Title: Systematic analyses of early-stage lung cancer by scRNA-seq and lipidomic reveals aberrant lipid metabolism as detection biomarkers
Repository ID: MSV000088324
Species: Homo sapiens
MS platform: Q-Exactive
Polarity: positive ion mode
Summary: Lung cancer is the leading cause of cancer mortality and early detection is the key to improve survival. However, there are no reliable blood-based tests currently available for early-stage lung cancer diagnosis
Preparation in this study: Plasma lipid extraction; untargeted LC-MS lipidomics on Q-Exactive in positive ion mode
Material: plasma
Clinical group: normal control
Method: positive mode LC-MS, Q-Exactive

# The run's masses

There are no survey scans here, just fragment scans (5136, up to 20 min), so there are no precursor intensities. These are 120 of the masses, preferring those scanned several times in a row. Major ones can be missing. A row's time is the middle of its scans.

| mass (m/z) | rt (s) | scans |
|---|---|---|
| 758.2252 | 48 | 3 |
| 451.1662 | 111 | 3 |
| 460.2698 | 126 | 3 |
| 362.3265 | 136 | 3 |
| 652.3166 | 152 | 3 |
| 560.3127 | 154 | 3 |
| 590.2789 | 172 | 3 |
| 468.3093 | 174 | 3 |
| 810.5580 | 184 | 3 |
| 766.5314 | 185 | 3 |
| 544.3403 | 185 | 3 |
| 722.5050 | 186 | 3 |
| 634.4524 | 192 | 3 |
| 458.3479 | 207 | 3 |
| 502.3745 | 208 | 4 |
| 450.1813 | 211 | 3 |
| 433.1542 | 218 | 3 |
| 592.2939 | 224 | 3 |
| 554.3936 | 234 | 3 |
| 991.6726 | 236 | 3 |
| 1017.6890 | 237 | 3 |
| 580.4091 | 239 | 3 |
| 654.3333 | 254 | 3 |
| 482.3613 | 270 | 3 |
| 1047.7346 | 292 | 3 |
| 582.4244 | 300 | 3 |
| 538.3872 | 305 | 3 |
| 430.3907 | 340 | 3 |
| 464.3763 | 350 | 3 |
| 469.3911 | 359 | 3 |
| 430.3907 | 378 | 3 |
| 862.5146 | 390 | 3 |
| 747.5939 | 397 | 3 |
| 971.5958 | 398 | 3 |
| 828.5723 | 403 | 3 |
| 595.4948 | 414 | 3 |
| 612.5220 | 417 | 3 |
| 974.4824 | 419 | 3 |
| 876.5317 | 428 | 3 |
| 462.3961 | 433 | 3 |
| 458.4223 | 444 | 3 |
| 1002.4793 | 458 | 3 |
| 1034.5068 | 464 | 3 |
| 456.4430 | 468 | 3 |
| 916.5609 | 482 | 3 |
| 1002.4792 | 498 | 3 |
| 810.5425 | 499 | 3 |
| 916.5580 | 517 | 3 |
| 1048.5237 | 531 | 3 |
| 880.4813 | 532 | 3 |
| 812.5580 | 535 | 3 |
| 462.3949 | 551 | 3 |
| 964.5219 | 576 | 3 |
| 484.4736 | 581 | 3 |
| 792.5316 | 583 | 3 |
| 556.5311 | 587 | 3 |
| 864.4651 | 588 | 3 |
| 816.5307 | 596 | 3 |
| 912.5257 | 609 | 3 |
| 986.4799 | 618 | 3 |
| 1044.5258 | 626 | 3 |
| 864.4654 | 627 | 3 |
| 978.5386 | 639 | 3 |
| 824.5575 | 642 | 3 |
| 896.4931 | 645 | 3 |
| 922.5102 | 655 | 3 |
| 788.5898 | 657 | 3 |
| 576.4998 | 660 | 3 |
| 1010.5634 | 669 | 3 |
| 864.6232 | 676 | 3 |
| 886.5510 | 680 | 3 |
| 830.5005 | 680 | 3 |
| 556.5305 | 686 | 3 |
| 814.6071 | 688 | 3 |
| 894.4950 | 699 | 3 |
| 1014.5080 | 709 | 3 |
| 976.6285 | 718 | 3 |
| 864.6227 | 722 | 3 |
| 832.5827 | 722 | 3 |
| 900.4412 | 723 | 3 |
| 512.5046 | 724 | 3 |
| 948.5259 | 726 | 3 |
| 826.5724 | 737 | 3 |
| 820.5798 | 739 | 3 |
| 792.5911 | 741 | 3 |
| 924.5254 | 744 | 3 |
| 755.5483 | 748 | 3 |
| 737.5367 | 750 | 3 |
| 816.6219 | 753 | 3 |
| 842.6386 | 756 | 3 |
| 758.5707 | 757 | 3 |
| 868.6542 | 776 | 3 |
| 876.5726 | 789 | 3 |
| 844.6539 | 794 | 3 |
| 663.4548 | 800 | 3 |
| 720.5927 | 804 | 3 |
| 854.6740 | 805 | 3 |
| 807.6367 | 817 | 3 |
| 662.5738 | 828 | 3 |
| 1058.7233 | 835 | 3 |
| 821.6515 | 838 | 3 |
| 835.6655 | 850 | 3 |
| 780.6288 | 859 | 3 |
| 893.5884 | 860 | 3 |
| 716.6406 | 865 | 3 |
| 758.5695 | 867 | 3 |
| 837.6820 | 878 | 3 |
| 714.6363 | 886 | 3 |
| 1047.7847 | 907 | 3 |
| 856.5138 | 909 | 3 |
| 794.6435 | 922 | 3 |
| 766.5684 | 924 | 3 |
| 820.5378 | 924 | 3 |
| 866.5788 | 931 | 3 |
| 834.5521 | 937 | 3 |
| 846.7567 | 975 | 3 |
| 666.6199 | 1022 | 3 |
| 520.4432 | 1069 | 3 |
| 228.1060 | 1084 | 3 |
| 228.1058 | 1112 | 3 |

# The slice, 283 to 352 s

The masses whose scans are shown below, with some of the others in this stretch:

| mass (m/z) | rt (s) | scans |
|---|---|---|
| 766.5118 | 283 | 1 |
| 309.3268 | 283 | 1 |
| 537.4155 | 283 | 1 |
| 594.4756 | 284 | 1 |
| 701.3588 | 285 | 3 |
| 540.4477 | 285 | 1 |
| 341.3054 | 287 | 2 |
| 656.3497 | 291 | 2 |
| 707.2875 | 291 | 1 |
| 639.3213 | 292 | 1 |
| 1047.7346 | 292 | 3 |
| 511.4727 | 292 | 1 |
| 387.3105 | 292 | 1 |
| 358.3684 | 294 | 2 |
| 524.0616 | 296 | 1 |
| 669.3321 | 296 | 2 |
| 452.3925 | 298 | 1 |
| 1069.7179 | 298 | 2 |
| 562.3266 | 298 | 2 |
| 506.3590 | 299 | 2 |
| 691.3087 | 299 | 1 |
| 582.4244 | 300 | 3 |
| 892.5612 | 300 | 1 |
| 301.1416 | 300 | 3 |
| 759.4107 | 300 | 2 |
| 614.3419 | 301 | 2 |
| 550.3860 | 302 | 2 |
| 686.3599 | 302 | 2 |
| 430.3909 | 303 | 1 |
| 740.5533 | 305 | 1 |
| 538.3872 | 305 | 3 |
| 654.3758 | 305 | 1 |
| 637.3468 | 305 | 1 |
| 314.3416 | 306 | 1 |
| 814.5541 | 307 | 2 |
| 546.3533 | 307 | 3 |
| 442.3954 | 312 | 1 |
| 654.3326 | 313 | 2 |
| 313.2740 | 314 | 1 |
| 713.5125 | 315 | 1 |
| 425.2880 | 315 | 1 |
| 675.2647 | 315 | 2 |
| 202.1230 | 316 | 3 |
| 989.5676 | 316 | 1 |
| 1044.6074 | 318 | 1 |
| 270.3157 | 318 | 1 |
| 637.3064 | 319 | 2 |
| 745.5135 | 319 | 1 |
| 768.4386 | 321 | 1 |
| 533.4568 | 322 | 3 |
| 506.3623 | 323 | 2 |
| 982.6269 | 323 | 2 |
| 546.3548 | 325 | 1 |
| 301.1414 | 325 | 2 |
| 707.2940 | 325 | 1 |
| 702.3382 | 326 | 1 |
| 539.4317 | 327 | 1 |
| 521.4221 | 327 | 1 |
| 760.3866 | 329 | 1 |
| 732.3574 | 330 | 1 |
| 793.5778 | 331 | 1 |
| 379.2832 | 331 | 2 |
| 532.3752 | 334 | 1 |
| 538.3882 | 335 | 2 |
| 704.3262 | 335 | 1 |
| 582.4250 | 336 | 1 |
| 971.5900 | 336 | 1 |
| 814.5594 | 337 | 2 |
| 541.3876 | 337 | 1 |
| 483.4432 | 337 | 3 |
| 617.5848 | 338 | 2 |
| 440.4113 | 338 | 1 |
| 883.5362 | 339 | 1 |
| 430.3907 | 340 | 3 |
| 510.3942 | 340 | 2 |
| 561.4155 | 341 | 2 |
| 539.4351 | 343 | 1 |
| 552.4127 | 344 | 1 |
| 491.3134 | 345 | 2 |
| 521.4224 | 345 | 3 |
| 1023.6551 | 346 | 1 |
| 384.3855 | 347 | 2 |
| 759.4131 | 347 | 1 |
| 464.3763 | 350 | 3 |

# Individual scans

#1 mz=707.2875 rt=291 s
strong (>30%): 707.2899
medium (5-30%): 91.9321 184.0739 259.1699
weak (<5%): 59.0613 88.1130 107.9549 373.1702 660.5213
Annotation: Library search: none. No formula scored well. Low-mass fragments fit 88.1130 C5H14N+, 59.0613 C2H7N2+.

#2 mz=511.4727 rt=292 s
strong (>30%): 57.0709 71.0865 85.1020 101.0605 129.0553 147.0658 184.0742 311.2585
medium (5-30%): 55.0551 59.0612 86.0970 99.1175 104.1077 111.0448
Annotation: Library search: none. No formula scored well. Low-mass fragments fit 104.1077 C5H14NO+, 99.1175 C7H15+, 86.0970 C5H12N+, 85.1020 C6H13+, 71.0865 C5H11+, 59.0612 C2H7N2+, 57.0709 C4H9+, 55.0551 C4H7+. Possible markers: 104.1077 (choline).

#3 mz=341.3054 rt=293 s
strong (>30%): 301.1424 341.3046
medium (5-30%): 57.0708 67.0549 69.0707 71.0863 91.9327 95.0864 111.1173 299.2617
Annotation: Composition C21H41O3+; not identified further. Some main peaks are unassigned, so the spectrum may be mixed.

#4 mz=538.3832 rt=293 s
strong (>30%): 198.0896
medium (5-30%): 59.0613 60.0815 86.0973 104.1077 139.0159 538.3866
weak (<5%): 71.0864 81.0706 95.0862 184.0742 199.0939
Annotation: Best ion formula, uncertain: C27H57NO7P+. This scan alone may not settle the call.
Chance of each structure: 0.08 CCCCCCCCCCCCCCCCOCC(COP(=O)(OC)OCC[N+](C)(C)C)OC(C)=O as [M]+; 0.03 CCCCCCCCCCCCCCCCCC(=O)OCC(O)COP(=O)([O-])OCCC[N+](C)(C)C as [M+H]+; 0.89 something else
Assigned peaks: 60.0815 = C3H10N+; 86.0973 = C5H12N+; 104.1077 = C5H14NO+; 139.0159 = C3H8O4P+; 198.0896 = C6H17NO4P+; 538.3866 = C27H57NO7P+ precursor

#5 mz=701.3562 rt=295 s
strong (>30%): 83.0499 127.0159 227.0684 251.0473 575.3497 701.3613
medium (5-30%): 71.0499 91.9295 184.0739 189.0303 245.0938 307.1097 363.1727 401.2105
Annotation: C35H59O10P2+; most likely C35H58O10P2 as [M+H]+. No structure assigned.
Chance of each structure for C35H58O10P2 [M+H]+: 0.20 COP(=O)(OC)OCC(CO)(CO)COP(=O)(Oc1ccc(C(C)(C)C)cc1C(C)(C)C)Oc1ccc(C(C)(C)C)cc1C(C)(C)C (in silico); 0.80 something else
Assigned peaks: 71.0499 = C4H7O+; 83.0499 = C5H7O+; 127.0159 = C2H8O4P+; 227.0684 = C7H16O6P+; 245.0938 = C11H18O4P+; 401.2105 = C20H34O6P+; 701.3613 = C35H59O10P2+ precursor

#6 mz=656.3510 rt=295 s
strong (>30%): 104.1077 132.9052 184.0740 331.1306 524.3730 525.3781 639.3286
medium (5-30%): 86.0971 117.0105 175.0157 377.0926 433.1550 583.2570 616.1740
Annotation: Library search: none. No formula scored well. Precursor loses NH3 to 639.3286. Low-mass fragments fit 104.1077 C5H14NO+, 86.0971 C5H12N+. Possible markers: 104.1077 (choline).

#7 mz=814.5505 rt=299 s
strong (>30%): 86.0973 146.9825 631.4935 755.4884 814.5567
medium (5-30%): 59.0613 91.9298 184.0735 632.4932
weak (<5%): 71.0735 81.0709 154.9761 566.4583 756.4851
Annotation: Likely the lipid PC 34:1;O2 (C42H82NO10P, [M+Na]+).
Assigned peaks: 81.0709 = C6H9+; 86.0973 = C5H12N+; 146.9825 = C2H5NaO4P+; 154.9761 = C2H4O6P+; 566.4583 = C30H65NO6P+; 755.4884 = C39H73NaO10P+; 756.4851 = C38H72NNaO10P+; 814.5567 = C42H82NNaO10P+ precursor

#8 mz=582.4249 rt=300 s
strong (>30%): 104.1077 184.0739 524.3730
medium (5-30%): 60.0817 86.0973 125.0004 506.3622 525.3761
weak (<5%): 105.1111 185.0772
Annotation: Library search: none. No formula scored well. Low-mass fragments fit 104.1077 C5H14NO+, 86.0973 C5H12N+, 60.0817 C3H10N+. Possible markers: 104.1077 (choline).

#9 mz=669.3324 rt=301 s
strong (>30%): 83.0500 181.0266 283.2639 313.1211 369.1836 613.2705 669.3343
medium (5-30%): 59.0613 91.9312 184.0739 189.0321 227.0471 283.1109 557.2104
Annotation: C34H55O9P2+; most likely C34H54O9P2 as [M+H]+. No structure assigned. This scan alone may not settle the call.
Chance of each structure for C34H54O9P2 [M+H]+: 0.15 COP(=O)(OCC1(CO)COP(=O)(Oc2ccc(C(C)(C)C)cc2C(C)(C)C)OC1)Oc1ccc(C(C)(C)C)cc1C(C)(C)C (in silico); 0.85 something else
Assigned peaks: 83.0500 = C5H7O+; 181.0266 = C5H10O5P+; 189.0321 = C7H10O4P+; 227.0471 = C10H12O4P+; 283.1109 = C14H20O4P+; 283.2639 = C18H35O2+; 313.1211 = C15H22O5P+; 369.1836 = C19H30O5P+; 557.2104 = C26H39O9P2+; 613.2705 = C30H47O9P2+; 669.3343 = C34H55O9P2+ precursor

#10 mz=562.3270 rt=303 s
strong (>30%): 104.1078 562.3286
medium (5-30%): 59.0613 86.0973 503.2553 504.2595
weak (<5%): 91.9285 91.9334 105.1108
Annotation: Tentatively the lipid LPC 18:0 (C26H54NO7P, [M+K]+).
Assigned peaks: 86.0973 = C5H12N+; 104.1078 = C5H14NO+; 503.2553 = C23H45KO7P+; 562.3286 = C26H54KNO7P+ precursor

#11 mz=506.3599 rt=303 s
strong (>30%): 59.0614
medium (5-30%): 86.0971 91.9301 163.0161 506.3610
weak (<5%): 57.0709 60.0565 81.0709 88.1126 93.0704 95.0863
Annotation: Best ion formula, uncertain: C26H53NO6P+. Some main peaks are unassigned, so the spectrum may be mixed.

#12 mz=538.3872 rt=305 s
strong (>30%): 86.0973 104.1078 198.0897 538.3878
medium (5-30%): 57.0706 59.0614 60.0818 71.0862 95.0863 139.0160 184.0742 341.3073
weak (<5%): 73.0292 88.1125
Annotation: C27H57NO7P+; most likely C27H56NO7P as [M+H]+. No structure assigned.
Chance of each structure: 0.12 CCCCCCCCCCCCCCCCOCC(COP(=O)(OC)OCC[N+](C)(C)C)OC(C)=O as [M]+; 0.05 CCCCCCCCCCCCCCCCCC(=O)OCC(O)COP(=O)([O-])OCCC[N+](C)(C)C as [M+H]+; 0.03 CCCCCCCCCCCCCCCCCC(=O)OCC(COP(=O)(O)OCC[N+](C)(C)C)OC as [M+H]+; 0.80 something else
Assigned peaks: 57.0706 = C4H9+; 60.0818 = C3H10N+; 71.0862 = C5H11+; 73.0292 = C3H5O2+; 86.0973 = C5H12N+; 88.1125 = C5H14N+; 95.0863 = C7H11+; 104.1078 = C5H14NO+; 139.0160 = C3H8O4P+; 198.0897 = C6H17NO4P+; 341.3073 = C21H41O3+; 538.3878 = C27H57NO7P+ precursor

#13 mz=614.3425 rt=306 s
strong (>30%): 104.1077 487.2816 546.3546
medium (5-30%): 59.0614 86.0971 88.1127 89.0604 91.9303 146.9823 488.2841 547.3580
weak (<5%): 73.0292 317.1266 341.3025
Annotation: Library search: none. No formula scored well. Low-mass fragments fit 104.1077 C5H14NO+, 89.0604 C4H9O2+, 88.1127 C5H14N+, 86.0971 C5H12N+, 59.0614 C2H7N2+. Possible markers: 104.1077 (choline), 89.0604 (polyethylene glycol unit), 86.0971 (leucine or isoleucine immonium).

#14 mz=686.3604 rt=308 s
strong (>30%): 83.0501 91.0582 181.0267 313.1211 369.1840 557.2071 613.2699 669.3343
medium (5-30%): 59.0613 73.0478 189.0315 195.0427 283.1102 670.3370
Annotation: Best ion formula, uncertain: C34H58NO9P2+.
Assigned peaks: 83.0501 = C5H7O+; 181.0267 = C5H10O5P+; 189.0315 = C7H10O4P+; 195.0427 = C6H12O5P+; 283.1102 = C14H20O4P+; 313.1211 = C15H22O5P+; 369.1840 = C19H30O5P+; 557.2071 = C26H39O9P2+; 613.2699 = C30H47O9P2+; 669.3343 = C34H55O9P2+

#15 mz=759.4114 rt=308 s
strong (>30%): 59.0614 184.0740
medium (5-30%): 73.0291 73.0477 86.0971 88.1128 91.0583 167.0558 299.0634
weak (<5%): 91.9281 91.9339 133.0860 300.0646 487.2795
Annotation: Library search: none. No formula scored well. Low-mass fragments fit 88.1128 C5H14N+, 86.0971 C5H12N+, 73.0291 C3H5O2+, 59.0614 C2H7N2+.

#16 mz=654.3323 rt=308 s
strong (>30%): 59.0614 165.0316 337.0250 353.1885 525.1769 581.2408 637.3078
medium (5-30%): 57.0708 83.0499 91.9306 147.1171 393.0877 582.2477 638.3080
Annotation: Best ion formula, uncertain: C33H54NO8P2+. This scan alone may not settle the call.
Assigned peaks: 57.0708 = C4H9+; 83.0499 = C5H7O+; 147.1171 = C11H15+; 165.0316 = C5H10O4P+; 353.1885 = C19H30O4P+; 393.0877 = C15H23O8P2+; 637.3078 = C33H51O8P2+; 638.3080 = C32H50NO8P2+

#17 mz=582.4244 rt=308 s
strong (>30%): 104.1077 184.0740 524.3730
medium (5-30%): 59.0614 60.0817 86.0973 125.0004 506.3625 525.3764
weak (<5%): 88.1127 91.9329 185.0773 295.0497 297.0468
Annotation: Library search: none. No formula scored well. Low-mass fragments fit 104.1077 C5H14NO+, 86.0973 C5H12N+, 60.0817 C3H10N+, 59.0614 C2H7N2+. Possible markers: 104.1077 (choline).

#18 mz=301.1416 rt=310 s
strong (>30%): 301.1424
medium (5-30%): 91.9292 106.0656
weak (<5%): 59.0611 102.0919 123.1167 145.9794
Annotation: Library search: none. No formula scored well. Low-mass fragments fit 106.0656 C7H8N+, 59.0611 C2H7N2+.

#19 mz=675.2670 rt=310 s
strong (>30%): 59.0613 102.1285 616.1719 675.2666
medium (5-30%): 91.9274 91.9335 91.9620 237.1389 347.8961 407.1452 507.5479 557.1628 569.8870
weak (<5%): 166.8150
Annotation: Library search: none. No formula scored well. Low-mass fragments fit 102.1285 C6H16N+, 59.0613 C2H7N2+.

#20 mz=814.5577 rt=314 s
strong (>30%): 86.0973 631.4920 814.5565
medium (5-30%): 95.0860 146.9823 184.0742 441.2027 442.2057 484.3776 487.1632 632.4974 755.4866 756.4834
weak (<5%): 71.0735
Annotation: Likely the lipid PC 34:1;O2 (C42H82NO10P, [M+Na]+).
Assigned peaks: 86.0973 = C5H12N+; 95.0860 = C7H11+; 146.9823 = C2H5NaO4P+; 755.4866 = C39H73NaO10P+; 756.4834 = C38H72NNaO10P+; 814.5565 = C42H82NNaO10P+ precursor

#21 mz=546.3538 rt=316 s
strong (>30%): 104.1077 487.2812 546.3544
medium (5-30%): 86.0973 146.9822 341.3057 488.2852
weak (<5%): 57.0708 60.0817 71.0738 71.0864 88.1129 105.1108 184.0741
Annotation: C26H54NNaO7P+; most likely C26H54NO7P as [M+Na]+. No structure assigned. Class: Glycerophospholipids.
Assigned peaks: 86.0973 = C5H12N+; 104.1077 = C5H14NO+; 146.9822 = C2H5NaO4P+; 341.3057 = C21H41O3+; 487.2812 = C23H45NaO7P+; 546.3544 = C26H54NNaO7P+ precursor

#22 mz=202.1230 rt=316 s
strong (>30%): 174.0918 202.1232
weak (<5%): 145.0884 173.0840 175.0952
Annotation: [M+H]+ of C13H15NO; best candidate, uncertain: 6-ethoxy-2,4-dimethylquinoline, CCOc1ccc2nc(C)cc(C)c2c1.
Chance of each structure for C13H15NO [M+H]+: 0.66 6-ethoxy-2,4-dimethylquinoline, CCOc1ccc2nc(C)cc(C)c2c1; 0.34 something else
Assigned peaks: 174.0918 = C11H12NO+; 202.1232 = C13H16NO+ precursor

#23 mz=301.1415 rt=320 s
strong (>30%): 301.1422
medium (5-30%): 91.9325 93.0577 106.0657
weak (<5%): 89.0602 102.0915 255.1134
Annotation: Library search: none. No formula scored well. Low-mass fragments fit 106.0657 C7H8N+, 89.0602 C4H9O2+. Possible markers: 89.0602 (polyethylene glycol unit).

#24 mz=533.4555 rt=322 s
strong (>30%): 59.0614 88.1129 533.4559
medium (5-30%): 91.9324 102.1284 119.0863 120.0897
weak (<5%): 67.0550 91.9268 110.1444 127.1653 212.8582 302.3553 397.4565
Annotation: Composition C32H62NaO4+; not identified further. Another ion of the same compound would help confirm this.

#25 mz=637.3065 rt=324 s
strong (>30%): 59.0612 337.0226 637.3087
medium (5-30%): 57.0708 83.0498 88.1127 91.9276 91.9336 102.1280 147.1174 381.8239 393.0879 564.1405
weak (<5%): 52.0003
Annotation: Best ion formula, uncertain: C23H46N6NaO13+. This scan alone may not settle the call.
Assigned peaks: 57.0708 = C4H9+; 59.0612 = C2H7N2+; 83.0498 = C5H7O+; 88.1127 = C5H14N+; 102.1280 = C6H16N+; 147.1174 = C11H15+; 637.3087 = C23H46N6NaO13+ precursor

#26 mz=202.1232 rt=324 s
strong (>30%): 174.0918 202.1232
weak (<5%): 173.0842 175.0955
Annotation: [M+H]+ of C13H15NO; best candidate, uncertain: 6-ethoxy-2,4-dimethylquinoline, CCOc1ccc2nc(C)cc(C)c2c1.
Chance of each structure for C13H15NO [M+H]+: 0.66 6-ethoxy-2,4-dimethylquinoline, CCOc1ccc2nc(C)cc(C)c2c1; 0.34 something else
Assigned peaks: 174.0918 = C11H12NO+; 202.1232 = C13H16NO+ precursor

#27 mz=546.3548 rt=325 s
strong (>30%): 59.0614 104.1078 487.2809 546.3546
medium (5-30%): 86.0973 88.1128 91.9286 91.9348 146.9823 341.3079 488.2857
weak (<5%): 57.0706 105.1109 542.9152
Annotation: Tentatively the lipid LPC 18:0 (C26H54NO7P, [M+Na]+).
Assigned peaks: 86.0973 = C5H12N+; 88.1128 = C5H14N+; 104.1078 = C5H14NO+; 146.9823 = C2H5NaO4P+; 341.3079 = C21H41O3+; 487.2809 = C23H45NaO7P+; 546.3546 = C26H54NNaO7P+ precursor

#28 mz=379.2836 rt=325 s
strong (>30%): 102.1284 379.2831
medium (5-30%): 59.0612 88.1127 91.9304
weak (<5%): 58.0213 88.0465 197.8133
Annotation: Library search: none. No formula scored well. Low-mass fragments fit 102.1284 C6H16N+, 88.1127 C5H14N+, 59.0612 C2H7N2+.

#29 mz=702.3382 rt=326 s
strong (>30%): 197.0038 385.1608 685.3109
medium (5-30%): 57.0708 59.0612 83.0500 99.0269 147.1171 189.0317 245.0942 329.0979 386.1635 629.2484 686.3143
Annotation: Formula C38H42F3N7O3 ([M+H]+), rings plus double bonds: 20. No structure assigned.
Assigned peaks: 57.0708 = C4H9+; 59.0612 = C2H7N2+; 83.0500 = C5H7O+; 99.0269 = C2H5F2O2+; 147.1171 = C11H15+; 189.0317 = C9H5N2O3+; 629.2484 = C34H32F3N6O3+; 685.3109 = C38H40F3N6O3+

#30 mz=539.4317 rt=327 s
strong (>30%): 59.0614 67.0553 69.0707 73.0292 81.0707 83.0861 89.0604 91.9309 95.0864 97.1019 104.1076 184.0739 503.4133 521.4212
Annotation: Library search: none. No formula scored well. Precursor loses H2O to 521.4212, 2 H2O to 503.4133. Low-mass fragments fit 104.1076 C5H14NO+, 97.1019 C7H13+, 95.0864 C7H11+, 89.0604 C4H9O2+, 83.0861 C6H11+, 81.0707 C6H9+, 73.0292 C3H5O2+, 69.0707 C5H9+, 67.0553 C5H7+, 59.0614 C2H7N2+. Possible markers: 104.1076 (choline), 89.0604 (polyethylene glycol unit).

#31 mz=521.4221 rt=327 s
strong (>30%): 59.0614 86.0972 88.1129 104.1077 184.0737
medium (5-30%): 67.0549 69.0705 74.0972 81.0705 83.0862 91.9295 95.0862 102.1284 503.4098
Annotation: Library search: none. No formula scored well. Low-mass fragments fit 104.1077 C5H14NO+, 102.1284 C6H16N+, 95.0862 C7H11+, 88.1129 C5H14N+, 86.0972 C5H12N+, 83.0862 C6H11+, 81.0705 C6H9+, 74.0972 C4H12N+, 69.0705 C5H9+, 67.0549 C5H7+, 59.0614 C2H7N2+. Possible markers: 104.1077 (choline).

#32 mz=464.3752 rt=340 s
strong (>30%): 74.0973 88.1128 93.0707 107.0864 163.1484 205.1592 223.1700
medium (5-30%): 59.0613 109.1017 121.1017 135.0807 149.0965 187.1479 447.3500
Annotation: Best ion formula, uncertain: C28H50NO4+.
Assigned peaks: 74.0973 = C4H12N+; 88.1128 = C5H14N+; 93.0707 = C7H9+; 107.0864 = C8H11+; 109.1017 = C8H13+; 121.1017 = C9H13+; 135.0807 = C9H11O+; 149.0965 = C10H13O+; 163.1484 = C12H19+; 187.1479 = C14H19+; 205.1592 = C14H21O+; 223.1700 = C14H23O2+; 447.3500 = C28H47O4+

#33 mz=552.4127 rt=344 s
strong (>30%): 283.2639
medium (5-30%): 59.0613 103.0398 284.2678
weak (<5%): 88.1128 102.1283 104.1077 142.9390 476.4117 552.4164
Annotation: [M+NH4]+ of C28H54O9; probably CCCCCCCCCCCCCCCC(=O)OCCOCCOCCOCCOCCOCC(=O)O or a near isomer.
Assigned peaks: 103.0398 = C4H7O3+; 283.2639 = C18H35O2+; 552.4164 = C28H58NO9+ precursor

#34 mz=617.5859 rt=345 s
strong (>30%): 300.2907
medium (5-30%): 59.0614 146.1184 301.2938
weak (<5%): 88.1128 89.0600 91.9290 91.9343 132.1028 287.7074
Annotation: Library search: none. Candidate ion formulas, none certain: C36H77N2O5+, score 0.14. Low-mass fragments fit 59.0614 C2H7N2+.

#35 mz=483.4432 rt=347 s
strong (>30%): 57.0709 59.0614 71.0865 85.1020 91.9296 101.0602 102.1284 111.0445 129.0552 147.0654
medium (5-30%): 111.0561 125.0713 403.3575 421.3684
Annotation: C30H59O4+; most likely C30H58O4 as [M+H]+. No structure assigned. Class: Fatty Acyls.
Assigned peaks: 57.0709 = C4H9+; 71.0865 = C5H11+; 85.1020 = C6H13+; 101.0602 = C5H9O2+; 111.0445 = C6H7O2+; 129.0552 = C6H9O3+; 147.0654 = C6H11O4+; 403.3575 = C27H47O2+; 421.3684 = C27H49O3+

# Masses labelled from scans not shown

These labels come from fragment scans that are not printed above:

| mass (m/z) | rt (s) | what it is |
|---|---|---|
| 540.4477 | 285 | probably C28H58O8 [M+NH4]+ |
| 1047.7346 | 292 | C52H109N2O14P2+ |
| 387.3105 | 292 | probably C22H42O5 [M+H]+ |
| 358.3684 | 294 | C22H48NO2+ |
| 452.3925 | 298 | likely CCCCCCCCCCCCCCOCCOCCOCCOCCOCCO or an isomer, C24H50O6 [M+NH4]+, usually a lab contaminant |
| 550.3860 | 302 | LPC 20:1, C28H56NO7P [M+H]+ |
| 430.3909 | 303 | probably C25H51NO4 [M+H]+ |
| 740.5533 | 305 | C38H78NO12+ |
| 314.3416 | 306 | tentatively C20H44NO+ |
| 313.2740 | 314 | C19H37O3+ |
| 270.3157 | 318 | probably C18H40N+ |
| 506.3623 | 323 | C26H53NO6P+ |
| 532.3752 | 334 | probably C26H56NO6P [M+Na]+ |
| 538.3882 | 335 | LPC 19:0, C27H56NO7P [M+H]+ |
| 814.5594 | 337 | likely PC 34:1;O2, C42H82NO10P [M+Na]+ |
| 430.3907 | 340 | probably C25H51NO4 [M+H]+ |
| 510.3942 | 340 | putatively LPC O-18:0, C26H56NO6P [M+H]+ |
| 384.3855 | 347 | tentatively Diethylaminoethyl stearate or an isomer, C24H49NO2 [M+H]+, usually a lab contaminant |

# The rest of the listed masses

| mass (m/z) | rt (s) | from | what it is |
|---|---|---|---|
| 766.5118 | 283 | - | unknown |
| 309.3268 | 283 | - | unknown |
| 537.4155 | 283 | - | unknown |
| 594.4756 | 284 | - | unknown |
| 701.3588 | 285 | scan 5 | probably C35H58O10P2 [M+H]+ |
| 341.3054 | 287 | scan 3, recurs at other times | probably C21H41O3+ (the spectrum may be mixed) (perhaps background, or a peak's tail) |
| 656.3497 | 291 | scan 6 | unknown |
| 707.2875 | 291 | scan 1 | unknown |
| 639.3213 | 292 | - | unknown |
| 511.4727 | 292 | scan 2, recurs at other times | unknown (perhaps background, or a peak's tail) |
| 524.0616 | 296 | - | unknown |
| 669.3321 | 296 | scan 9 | probably C34H54O9P2 [M+H]+ |
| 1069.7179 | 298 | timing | probably [2M+Na]+ of the molecule that gives 562.3266 (tentatively LPC 18:0) |
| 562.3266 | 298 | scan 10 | tentatively LPC 18:0, C26H54NO7P [M+K]+ |
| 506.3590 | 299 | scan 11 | tentatively C26H53NO6P+ (the spectrum may be mixed) |
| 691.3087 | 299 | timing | probably [M+Na]+ of the molecule that gives 669.3321 (C34H54O9P2) |
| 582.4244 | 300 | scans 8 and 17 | unknown |
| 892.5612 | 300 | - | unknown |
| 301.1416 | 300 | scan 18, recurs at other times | unknown (perhaps background, or a peak's tail) |
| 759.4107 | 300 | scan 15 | unknown |
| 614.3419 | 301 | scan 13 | unknown |
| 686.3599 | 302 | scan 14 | tentatively C34H58NO9P2+ |
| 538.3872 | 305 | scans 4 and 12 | probably C27H56NO7P [M+H]+ |
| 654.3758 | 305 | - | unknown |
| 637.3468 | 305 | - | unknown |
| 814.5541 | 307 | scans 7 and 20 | likely PC 34:1;O2, C42H82NO10P [M+Na]+ |
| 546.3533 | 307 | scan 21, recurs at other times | probably C26H54NO7P [M+Na]+ (perhaps background, or a peak's tail) |
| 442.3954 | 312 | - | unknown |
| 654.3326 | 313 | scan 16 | tentatively C33H54NO8P2+ |
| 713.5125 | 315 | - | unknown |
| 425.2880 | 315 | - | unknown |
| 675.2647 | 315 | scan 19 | unknown |
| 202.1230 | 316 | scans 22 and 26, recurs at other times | tentatively 6-ethoxy-2,4-dimethylquinoline, C13H15NO [M+H]+ (perhaps background, or a peak's tail) |
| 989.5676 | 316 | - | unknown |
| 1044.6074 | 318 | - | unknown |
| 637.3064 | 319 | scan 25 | tentatively C23H46N6NaO13+ |
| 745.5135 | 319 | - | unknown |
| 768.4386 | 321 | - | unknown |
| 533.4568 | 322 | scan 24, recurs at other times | probably C32H62NaO4+ (perhaps background, or a peak's tail) |
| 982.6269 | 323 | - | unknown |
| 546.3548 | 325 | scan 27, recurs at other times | tentatively LPC 18:0, C26H54NO7P [M+Na]+ (perhaps background, or a peak's tail) |
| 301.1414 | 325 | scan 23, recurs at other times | unknown (perhaps background, or a peak's tail) |
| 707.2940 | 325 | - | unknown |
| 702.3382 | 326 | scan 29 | probably C38H42F3N7O3 [M+H]+ |
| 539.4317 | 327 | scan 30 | unknown |
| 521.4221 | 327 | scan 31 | unknown |
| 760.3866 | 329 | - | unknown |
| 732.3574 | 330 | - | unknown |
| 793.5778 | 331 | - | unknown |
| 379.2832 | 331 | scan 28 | unknown |
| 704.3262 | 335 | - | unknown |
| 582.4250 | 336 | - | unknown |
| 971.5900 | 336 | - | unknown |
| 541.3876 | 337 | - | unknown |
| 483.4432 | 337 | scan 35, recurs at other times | probably C30H58O4 [M+H]+ (perhaps background, or a peak's tail) |
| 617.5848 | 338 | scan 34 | unknown |
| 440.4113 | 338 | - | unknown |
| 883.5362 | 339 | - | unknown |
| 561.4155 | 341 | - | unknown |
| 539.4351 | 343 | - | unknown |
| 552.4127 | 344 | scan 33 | likely CCCCCCCCCCCCCCCC(=O)OCCOCCOCCOCCOCCOCC(=O)O or an isomer, C28H54O9 [M+NH4]+, usually a lab contaminant |
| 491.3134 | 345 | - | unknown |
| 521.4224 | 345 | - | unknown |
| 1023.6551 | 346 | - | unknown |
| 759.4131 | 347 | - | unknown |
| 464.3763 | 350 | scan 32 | tentatively C28H50NO4+ |

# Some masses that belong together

- At 296 s, 2 masses probably come from one molecule, C34H54O9P2: 669.3321 [M+H]+ and 691.3087 [M+Na]+.
- At 298 s, 2 masses probably come from one molecule, tentatively LPC 18:0 (C26H54NO7P): 562.3266 [M+K]+ and 1069.7179 [2M+Na]+.